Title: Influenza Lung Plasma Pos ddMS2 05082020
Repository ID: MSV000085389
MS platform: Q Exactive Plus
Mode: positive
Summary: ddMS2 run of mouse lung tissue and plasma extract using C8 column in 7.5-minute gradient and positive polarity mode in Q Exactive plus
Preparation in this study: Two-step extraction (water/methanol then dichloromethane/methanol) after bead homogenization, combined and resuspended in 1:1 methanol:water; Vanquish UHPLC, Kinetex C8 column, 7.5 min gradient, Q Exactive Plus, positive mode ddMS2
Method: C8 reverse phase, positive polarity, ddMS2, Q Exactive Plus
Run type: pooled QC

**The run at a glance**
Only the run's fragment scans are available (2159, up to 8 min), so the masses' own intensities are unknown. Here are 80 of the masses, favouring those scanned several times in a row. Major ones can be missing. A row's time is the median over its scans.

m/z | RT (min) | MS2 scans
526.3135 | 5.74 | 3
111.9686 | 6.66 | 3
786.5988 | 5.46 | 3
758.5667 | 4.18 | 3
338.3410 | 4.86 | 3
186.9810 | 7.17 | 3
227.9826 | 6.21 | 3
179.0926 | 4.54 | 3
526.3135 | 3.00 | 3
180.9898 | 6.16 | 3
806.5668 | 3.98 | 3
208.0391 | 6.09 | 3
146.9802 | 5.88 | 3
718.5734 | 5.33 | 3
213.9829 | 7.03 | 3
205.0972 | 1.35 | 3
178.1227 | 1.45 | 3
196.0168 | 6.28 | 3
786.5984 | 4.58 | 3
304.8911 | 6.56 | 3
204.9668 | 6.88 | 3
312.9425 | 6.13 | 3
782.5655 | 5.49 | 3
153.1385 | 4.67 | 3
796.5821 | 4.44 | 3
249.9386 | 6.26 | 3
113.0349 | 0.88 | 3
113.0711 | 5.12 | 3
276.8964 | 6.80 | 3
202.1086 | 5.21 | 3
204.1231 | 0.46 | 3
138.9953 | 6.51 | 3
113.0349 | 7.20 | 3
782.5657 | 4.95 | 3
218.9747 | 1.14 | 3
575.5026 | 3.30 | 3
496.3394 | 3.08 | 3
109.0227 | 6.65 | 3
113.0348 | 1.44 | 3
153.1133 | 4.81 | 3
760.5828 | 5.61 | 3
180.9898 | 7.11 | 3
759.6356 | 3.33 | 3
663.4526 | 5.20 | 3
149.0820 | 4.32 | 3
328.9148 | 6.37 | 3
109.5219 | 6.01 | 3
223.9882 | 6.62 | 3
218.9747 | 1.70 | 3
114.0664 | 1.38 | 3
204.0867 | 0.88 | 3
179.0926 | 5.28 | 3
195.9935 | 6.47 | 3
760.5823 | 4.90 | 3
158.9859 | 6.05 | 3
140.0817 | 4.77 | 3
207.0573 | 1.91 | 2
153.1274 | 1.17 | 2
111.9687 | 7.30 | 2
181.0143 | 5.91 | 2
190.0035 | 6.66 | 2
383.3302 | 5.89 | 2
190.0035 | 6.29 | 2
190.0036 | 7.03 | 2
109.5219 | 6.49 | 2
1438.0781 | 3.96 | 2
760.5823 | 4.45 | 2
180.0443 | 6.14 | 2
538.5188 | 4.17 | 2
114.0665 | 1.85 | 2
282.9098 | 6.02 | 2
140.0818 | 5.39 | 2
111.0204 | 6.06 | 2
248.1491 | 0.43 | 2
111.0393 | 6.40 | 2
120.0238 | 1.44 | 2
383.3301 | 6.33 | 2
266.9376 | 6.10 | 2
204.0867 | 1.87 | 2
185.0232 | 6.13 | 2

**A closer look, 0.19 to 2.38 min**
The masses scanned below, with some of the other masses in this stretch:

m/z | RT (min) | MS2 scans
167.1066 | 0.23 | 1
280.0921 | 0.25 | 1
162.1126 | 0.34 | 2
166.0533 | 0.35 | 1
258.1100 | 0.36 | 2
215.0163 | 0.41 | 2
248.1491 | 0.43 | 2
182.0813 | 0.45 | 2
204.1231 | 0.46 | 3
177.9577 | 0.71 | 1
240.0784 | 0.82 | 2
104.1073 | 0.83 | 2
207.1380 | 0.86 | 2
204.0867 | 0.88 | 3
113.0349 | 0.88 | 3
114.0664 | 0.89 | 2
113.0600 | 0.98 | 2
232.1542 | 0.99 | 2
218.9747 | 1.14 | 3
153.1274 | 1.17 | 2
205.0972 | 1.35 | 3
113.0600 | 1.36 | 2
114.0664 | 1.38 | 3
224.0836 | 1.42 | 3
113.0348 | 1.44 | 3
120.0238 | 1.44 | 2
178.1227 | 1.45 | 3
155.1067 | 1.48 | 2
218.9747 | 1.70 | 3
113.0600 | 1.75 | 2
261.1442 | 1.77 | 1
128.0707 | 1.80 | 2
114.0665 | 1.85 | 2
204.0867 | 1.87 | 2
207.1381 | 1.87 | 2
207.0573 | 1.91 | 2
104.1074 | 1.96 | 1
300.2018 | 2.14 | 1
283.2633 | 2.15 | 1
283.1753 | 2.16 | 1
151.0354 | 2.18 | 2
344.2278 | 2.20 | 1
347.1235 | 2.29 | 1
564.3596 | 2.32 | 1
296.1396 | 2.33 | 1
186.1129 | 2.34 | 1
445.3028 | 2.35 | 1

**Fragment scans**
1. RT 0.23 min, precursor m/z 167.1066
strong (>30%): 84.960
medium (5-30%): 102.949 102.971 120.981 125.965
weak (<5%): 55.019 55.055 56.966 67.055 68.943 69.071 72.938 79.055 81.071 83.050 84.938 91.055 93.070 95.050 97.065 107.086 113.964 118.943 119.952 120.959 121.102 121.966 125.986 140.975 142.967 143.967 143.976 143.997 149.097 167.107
Composition C10H15O2+; not identified further. A better scan would help confirm this. Some main peaks are unassigned, so the spectrum may be mixed.

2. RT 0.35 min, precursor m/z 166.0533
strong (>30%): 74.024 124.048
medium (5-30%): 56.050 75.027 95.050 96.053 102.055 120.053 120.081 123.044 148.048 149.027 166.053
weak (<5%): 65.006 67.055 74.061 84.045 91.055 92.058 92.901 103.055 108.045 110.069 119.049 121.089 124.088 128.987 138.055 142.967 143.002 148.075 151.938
Likely Methionine sulfoxide, C[S+]([O-])CCC(N)C(=O)O (C5H11NO3S, [M+H]+). Estimated probability 0.81. Class: Carboxylic acids and derivatives. A better scan would help confirm this.
Fragment ions: 166.053: C5H12NO3S+ precursor; 149.027: C5H9O3S+ loss of NH3; 102.055: C4H8NO2+ (piece *CCC(N)C(=O)O); 74.024: C2H4NO2+ loss of C3H8OS; 56.050: C3H6N+ loss of C2H6O3S
Candidates for C5H11NO3S [M+H]+, with the chance of each: Methionine sulfoxide, C[S+]([O-])CCC(N)C(=O)O, p=0.81; not listed, p=0.19

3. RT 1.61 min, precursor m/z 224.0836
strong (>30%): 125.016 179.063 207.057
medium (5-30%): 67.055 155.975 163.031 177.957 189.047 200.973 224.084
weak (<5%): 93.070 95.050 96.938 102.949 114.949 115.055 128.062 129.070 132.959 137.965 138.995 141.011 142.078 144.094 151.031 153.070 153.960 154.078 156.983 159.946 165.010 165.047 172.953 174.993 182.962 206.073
Composition C12H15ClNO+; not identified further. Estimated probability 1.00. Class: Benzene and substituted derivatives.
Fragment ions: 224.084: C12H15ClNO+ precursor; 207.057: C12H12ClO+ loss of NH3; 189.047: C12H10Cl+ loss of H2O + NH3; 179.063: C11H12Cl+ loss of CH3NO; 165.010: C9H6ClO+ loss of C3H9N; 163.031: C10H8Cl+ loss of C2H7NO; 151.031: C9H8Cl+ loss of C3H7NO; 125.016: C7H6Cl+ loss of C5H9NO; 67.055: C5H7+ loss of C7H8ClNO

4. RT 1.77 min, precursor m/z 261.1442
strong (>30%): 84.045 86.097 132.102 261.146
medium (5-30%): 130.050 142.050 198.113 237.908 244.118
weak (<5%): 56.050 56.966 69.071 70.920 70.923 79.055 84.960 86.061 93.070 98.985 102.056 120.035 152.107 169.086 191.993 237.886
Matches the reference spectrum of gamma-Glutamylleucine. Formula C11H20N2O5, ion [M+H]+, structure CC(C)CC(N=C(O)CCC(N)C(=O)O)C(=O)O. A positional isomer or stereoisomer could give the same spectrum. (Organic acids and derivatives / Carboxylic acids and derivatives).
Fragment ions: 261.146: C11H21N2O5+ precursor; 198.113: C10H16NO3+ loss of CH5NO2; 169.086: C9H13O3+ loss of C2H8N2O2; 152.107: C9H14NO+ loss of C2H7NO4; 142.050: C6H8NO3+ loss of C5H13NO2; 132.102: C6H14NO2+ loss of C5H7NO3; 130.050: C5H8NO3+ loss of C6H13NO2; 102.056: C4H8NO2+ loss of C7H13NO3; 86.097: C5H12N+ loss of C6H9NO5; 86.061: C4H8NO+ loss of C7H13NO4; 84.045: C4H6NO+ loss of C7H15NO4; 56.050: C3H6N+

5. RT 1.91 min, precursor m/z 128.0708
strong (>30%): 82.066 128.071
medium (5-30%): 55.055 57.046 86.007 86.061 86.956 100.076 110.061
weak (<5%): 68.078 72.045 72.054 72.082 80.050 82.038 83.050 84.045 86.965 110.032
Composition C6H10NO2+; not identified further. Estimated probability 1.00.
Fragment ions: 128.071: C6H10NO2+ precursor; 110.061: C6H8NO+ loss of H2O; 100.076: C5H10NO+ loss of CO; 86.061: C4H8NO+ loss of C2H2O; 82.066: C5H8N+ loss of CH2O2; 55.055: C4H7+ loss of C2H3NO2

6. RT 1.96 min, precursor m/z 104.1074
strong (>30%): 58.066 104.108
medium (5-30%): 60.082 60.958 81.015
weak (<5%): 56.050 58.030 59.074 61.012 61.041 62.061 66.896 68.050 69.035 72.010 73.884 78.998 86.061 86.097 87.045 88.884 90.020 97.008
Composition C5H14NO+; not identified further. Estimated probability 0.98. Class: Organonitrogen compounds.
Fragment ions: 104.108: C5H14NO+ precursor; 86.097: C5H12N+ loss of H2O; 60.082: C3H10N+ loss of C2H4O; 58.066: C3H8N+ loss of C2H6O

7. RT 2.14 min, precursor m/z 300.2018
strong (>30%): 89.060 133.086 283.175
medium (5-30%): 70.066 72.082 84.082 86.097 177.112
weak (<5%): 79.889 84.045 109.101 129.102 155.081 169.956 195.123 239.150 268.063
Hexaethylene glycol, OCCOCCOCCOCCOCCOCCO; C12H26O7, [M+NH4]+. No standard was run. Estimated probability 0.96. Class: Organooxygen compounds.
Fragment ions: 283.175: C12H27O7+ loss of NH3; 239.150: C10H23O6+ (piece *OCCOCCOCCOCCOCCO); 133.086: C6H13O3+ (piece *CCOCCOCCO); 89.060: C4H9O2+ (piece *CCOCCO)
Candidates for C12H26O7 [M+NH4]+, with the chance of each: Hexaethylene glycol, OCCOCCOCCOCCOCCOCCO, p=0.96; not listed, p=0.04

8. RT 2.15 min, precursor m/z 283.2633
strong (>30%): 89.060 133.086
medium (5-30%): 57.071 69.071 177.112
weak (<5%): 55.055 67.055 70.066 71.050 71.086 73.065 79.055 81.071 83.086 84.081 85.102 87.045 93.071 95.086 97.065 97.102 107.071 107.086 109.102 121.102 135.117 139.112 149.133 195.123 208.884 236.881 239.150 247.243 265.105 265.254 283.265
Composition C18H35O2+; not identified further. Estimated probability 1.00.
Fragment ions: 283.265: C18H35O2+ precursor; 95.086: C7H11+ loss of C11H24O2; 83.086: C6H11+; 69.071: C5H9+; 57.071: C4H9+; 55.055: C4H7+

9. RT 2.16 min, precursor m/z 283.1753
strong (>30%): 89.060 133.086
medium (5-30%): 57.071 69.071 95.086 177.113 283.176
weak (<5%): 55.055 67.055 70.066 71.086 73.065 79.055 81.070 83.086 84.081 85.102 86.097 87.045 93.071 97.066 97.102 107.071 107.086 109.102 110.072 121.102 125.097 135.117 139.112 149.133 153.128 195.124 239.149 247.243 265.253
Elutes with scan 7, and the two masses fit one molecule, C12H26O7, as [M+NH4]+ there and [M+H]+ here. C12H26O7, [M+H]+: Hexaethylene glycol or an isomer (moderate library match). OCCOCCOCCOCCOCCOCCO. Compound class: Organic oxygen compounds > Organooxygen compounds.
Fragment ions: 283.176: C12H27O7+ precursor; 239.149: C10H23O6+ loss of C2H4O; 195.124: C8H19O5+ loss of C4H8O2; 177.113: C8H17O4+ loss of C4H10O3; 133.086: C6H13O3+ loss of C6H14O4; 89.060: C4H9O2+ loss of C8H18O5; 87.045: C4H7O2+

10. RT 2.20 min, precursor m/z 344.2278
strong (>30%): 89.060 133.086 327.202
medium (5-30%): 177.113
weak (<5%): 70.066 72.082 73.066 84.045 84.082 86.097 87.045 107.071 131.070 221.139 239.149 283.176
heptaethylene glycol, OCCOCCOCCOCCOCCOCCOCCO; C14H30O8, [M+NH4]+. No standard was run. Estimated probability 0.96. Class: Organooxygen compounds.
Fragment ions: 327.202: C14H31O8+ loss of NH3; 177.113: C8H17O4+ (piece *CCOCCOCCOCCO); 133.086: C6H13O3+ (piece *CCOCCOCCO); 89.060: C4H9O2+ (piece *CCOCCO)
Candidates for C14H30O8 [M+NH4]+, with the chance of each: heptaethylene glycol, OCCOCCOCCOCCOCCOCCOCCO, p=0.96; not listed, p=0.04

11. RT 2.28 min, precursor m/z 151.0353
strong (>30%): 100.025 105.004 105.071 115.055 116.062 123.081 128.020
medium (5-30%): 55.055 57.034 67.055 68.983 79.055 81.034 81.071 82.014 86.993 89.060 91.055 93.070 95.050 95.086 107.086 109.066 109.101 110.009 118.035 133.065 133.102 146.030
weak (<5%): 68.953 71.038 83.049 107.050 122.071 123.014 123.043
Probably not a sample metabolite as such: magnesium adduct ion, MgC5H7N2O2+. A better scan would help confirm this. Estimated probability 0.77.

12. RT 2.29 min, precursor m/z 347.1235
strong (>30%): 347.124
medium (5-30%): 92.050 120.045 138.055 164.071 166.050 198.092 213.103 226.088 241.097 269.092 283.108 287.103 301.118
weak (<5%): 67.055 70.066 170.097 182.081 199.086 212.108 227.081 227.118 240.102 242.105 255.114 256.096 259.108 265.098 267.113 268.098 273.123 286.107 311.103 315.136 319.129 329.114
C17H19N2O6+; most likely C17H18N2O6 as [M+H]+. No structure assigned. Estimated probability 0.79.
Fragment ions: 347.124: C17H19N2O6+ precursor; 329.114: C17H17N2O5+ loss of H2O; 319.129: C16H19N2O5+ loss of CO; 311.103: C17H15N2O4+ loss of 2 H2O; 301.118: C16H17N2O4+ loss of CH2O2; 287.103: C15H15N2O4+ loss of C2H4O2; 283.108: C16H15N2O3+ loss of CH2O2 + H2O; 269.092: C15H13N2O3+ loss of C2H6O3; 268.098: C16H14NO3+ loss of CH5NO3; 267.113: C16H15N2O2+ loss of CH4O4; 265.098: C16H13N2O2+; 256.096: C12H16O6+•; 255.114: C15H15N2O2+ loss of C2H4O4; 241.097: C14H13N2O2+ loss of C3H6O4; 227.118: C14H15N2O+ loss of C3H4O5; 226.088: C14H12NO2+ loss of C3H7NO4; 213.103: C13H13N2O+ loss of C4H6O5; 212.108: C14H14NO+ loss of C3H5NO5; 198.092: C13H12NO+ loss of C4H7NO5; 182.081: C9H12NO3+ loss of C8H7NO3; 170.097: C12H12N+ loss of C5H7NO6; 166.050: C8H8NO3+ loss of C9H11NO3; 164.071: C9H10NO2+ loss of C8H9NO4; 138.055: C7H8NO2+; 120.045: C7H6NO+; 92.050: C6H6N+; 70.066: C4H8N+; 67.055: C5H7+

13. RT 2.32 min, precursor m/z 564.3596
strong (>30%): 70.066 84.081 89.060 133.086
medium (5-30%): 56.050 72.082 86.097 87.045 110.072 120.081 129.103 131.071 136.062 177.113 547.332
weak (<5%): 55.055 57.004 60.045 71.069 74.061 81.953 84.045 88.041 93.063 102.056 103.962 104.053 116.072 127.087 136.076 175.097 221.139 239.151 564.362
Composition C24H54NO13+; not identified further. Estimated probability 1.00. Class: Organooxygen compounds.
Fragment ions: 564.362: C24H54NO13+ precursor; 221.139: C10H21O5+; 177.113: C8H17O4+; 133.086: C6H13O3+; 131.071: C6H11O3+; 89.060: C4H9O2+; 87.045: C4H7O2+

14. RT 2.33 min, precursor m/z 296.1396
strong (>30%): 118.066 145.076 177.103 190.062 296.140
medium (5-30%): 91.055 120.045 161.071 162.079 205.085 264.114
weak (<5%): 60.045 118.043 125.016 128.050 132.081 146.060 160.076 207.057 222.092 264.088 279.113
Formula C17H17N3O2 ([M+H]+), rings plus double bonds: 11. No structure assigned.
Fragment ions: 296.140: C17H18N3O2+ precursor; 264.114: C16H14N3O+ loss of CH4O; 205.085: C10H11N3O2+•; 190.062: C9H8N3O2+ loss of C8H10; 177.103: C10H13N2O+ loss of C7H5NO; 161.071: C9H9N2O+ loss of C8H9NO; 145.076: C9H9N2+ loss of C8H9NO2; 120.045: C7H6NO+ loss of C10H12N2O; 118.066: C8H8N+ loss of C9H10N2O2; 91.055: C7H7+

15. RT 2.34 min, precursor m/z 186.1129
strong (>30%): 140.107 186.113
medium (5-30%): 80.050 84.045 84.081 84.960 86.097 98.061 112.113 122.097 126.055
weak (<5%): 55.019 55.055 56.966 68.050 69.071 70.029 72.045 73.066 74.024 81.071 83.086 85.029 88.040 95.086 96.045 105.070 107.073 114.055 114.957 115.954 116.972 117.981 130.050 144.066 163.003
Composition C9H16NO3+; not identified further. Estimated probability 1.00. Class: Carboxylic acids and derivatives.
Fragment ions: 186.113: C9H16NO3+ precursor; 140.107: C8H14NO+ loss of CH2O2; 126.055: C6H8NO2+ loss of C3H8O; 122.097: C8H12N+ loss of CH2O2 + H2O; 112.113: C7H14N+ loss of C2H2O3; 98.061: C5H8NO+ loss of C4H8O2; 86.097: C5H12N+ loss of C4H4O3; 84.081: C5H10N+ loss of C4H6O3; 84.045: C4H6NO+ loss of C5H10O2; 80.050: C5H6N+ loss of C4H10O3; 70.029: C3H4NO+ loss of C6H12O2; 69.071: C5H9+ loss of C4H7NO3

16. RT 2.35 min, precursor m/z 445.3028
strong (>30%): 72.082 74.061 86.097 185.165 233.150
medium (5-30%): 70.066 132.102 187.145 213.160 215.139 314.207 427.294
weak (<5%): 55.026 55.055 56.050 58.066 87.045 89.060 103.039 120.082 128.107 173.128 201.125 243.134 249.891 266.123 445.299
C21H41N4O6+; most likely C21H40N4O6 as [M+H]+. No structure assigned. Estimated probability 0.99.
Fragment ions: 445.299: C21H41N4O6+ precursor; 427.294: C21H39N4O5+ loss of H2O; 233.150: C10H21N2O4+; 215.139: C10H19N2O3+; 213.160: C11H21N2O2+; 187.145: C9H19N2O2+; 185.165: C10H21N2O+; 132.102: C6H14NO2+; 86.097: C5H12N+; 74.061: C3H8NO+; 72.082: C4H10N+; 70.066: C4H8N+; 56.050: C3H6N+

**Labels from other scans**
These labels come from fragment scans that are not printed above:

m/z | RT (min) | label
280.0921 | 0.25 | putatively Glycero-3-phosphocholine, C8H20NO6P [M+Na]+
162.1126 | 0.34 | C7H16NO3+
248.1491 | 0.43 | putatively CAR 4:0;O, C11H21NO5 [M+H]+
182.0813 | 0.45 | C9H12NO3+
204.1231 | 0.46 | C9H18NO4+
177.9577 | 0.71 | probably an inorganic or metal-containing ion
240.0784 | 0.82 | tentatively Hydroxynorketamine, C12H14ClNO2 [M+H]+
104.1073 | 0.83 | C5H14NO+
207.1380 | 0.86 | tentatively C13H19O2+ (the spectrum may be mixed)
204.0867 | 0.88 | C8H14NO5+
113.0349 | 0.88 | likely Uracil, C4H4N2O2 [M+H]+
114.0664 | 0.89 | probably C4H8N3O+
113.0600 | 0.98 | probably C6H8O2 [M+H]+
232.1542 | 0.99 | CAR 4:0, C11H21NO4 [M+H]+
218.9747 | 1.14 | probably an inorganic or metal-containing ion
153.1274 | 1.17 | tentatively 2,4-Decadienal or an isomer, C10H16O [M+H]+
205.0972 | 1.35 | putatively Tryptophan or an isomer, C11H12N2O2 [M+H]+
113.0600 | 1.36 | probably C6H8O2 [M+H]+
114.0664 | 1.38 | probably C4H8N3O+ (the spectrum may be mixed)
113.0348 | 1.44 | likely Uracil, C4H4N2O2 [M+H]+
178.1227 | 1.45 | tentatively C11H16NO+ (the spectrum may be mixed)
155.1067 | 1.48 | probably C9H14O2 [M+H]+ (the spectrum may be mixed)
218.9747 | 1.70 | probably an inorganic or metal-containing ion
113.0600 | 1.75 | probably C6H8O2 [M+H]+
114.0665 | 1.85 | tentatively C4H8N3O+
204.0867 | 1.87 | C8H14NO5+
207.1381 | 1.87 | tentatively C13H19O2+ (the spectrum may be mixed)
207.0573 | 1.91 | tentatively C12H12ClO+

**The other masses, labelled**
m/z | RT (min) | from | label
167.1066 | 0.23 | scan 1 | probably C10H15O2+ (the spectrum may be mixed)
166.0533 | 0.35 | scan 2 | likely Methionine sulfoxide, C5H11NO3S [M+H]+
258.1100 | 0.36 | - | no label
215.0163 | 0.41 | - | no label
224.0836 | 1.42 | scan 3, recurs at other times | C12H15ClNO+ (perhaps background, or a peak's tail)
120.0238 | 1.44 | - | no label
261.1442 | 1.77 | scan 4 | putatively gamma-Glutamylleucine or an isomer, C11H20N2O5 [M+H]+
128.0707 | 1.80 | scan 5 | C6H10NO2+
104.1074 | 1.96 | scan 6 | C5H14NO+
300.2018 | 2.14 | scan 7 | Hexaethylene glycol, C12H26O7 [M+NH4]+, usually a lab contaminant
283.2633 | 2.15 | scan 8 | C18H35O2+
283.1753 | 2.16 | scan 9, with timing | probably [M+H]+ of the molecule that gives 300.2018 (Hexaethylene glycol), usually a lab contaminant
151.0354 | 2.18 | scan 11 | probably a magnesium adduct ion
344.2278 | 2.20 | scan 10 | heptaethylene glycol, C14H30O8 [M+NH4]+, usually a lab contaminant
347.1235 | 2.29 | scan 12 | probably C17H18N2O6 [M+H]+
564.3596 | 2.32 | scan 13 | C24H54NO13+
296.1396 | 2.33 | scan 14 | probably C17H17N3O2 [M+H]+
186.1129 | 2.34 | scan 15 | C9H16NO3+
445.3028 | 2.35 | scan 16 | probably C21H40N4O6 [M+H]+

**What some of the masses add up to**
- At 2.14 min, 2 masses probably come from one molecule, Hexaethylene glycol (C12H26O7), usually a lab contaminant: 300.2018 [M+NH4]+ and 283.1753 [M+H]+.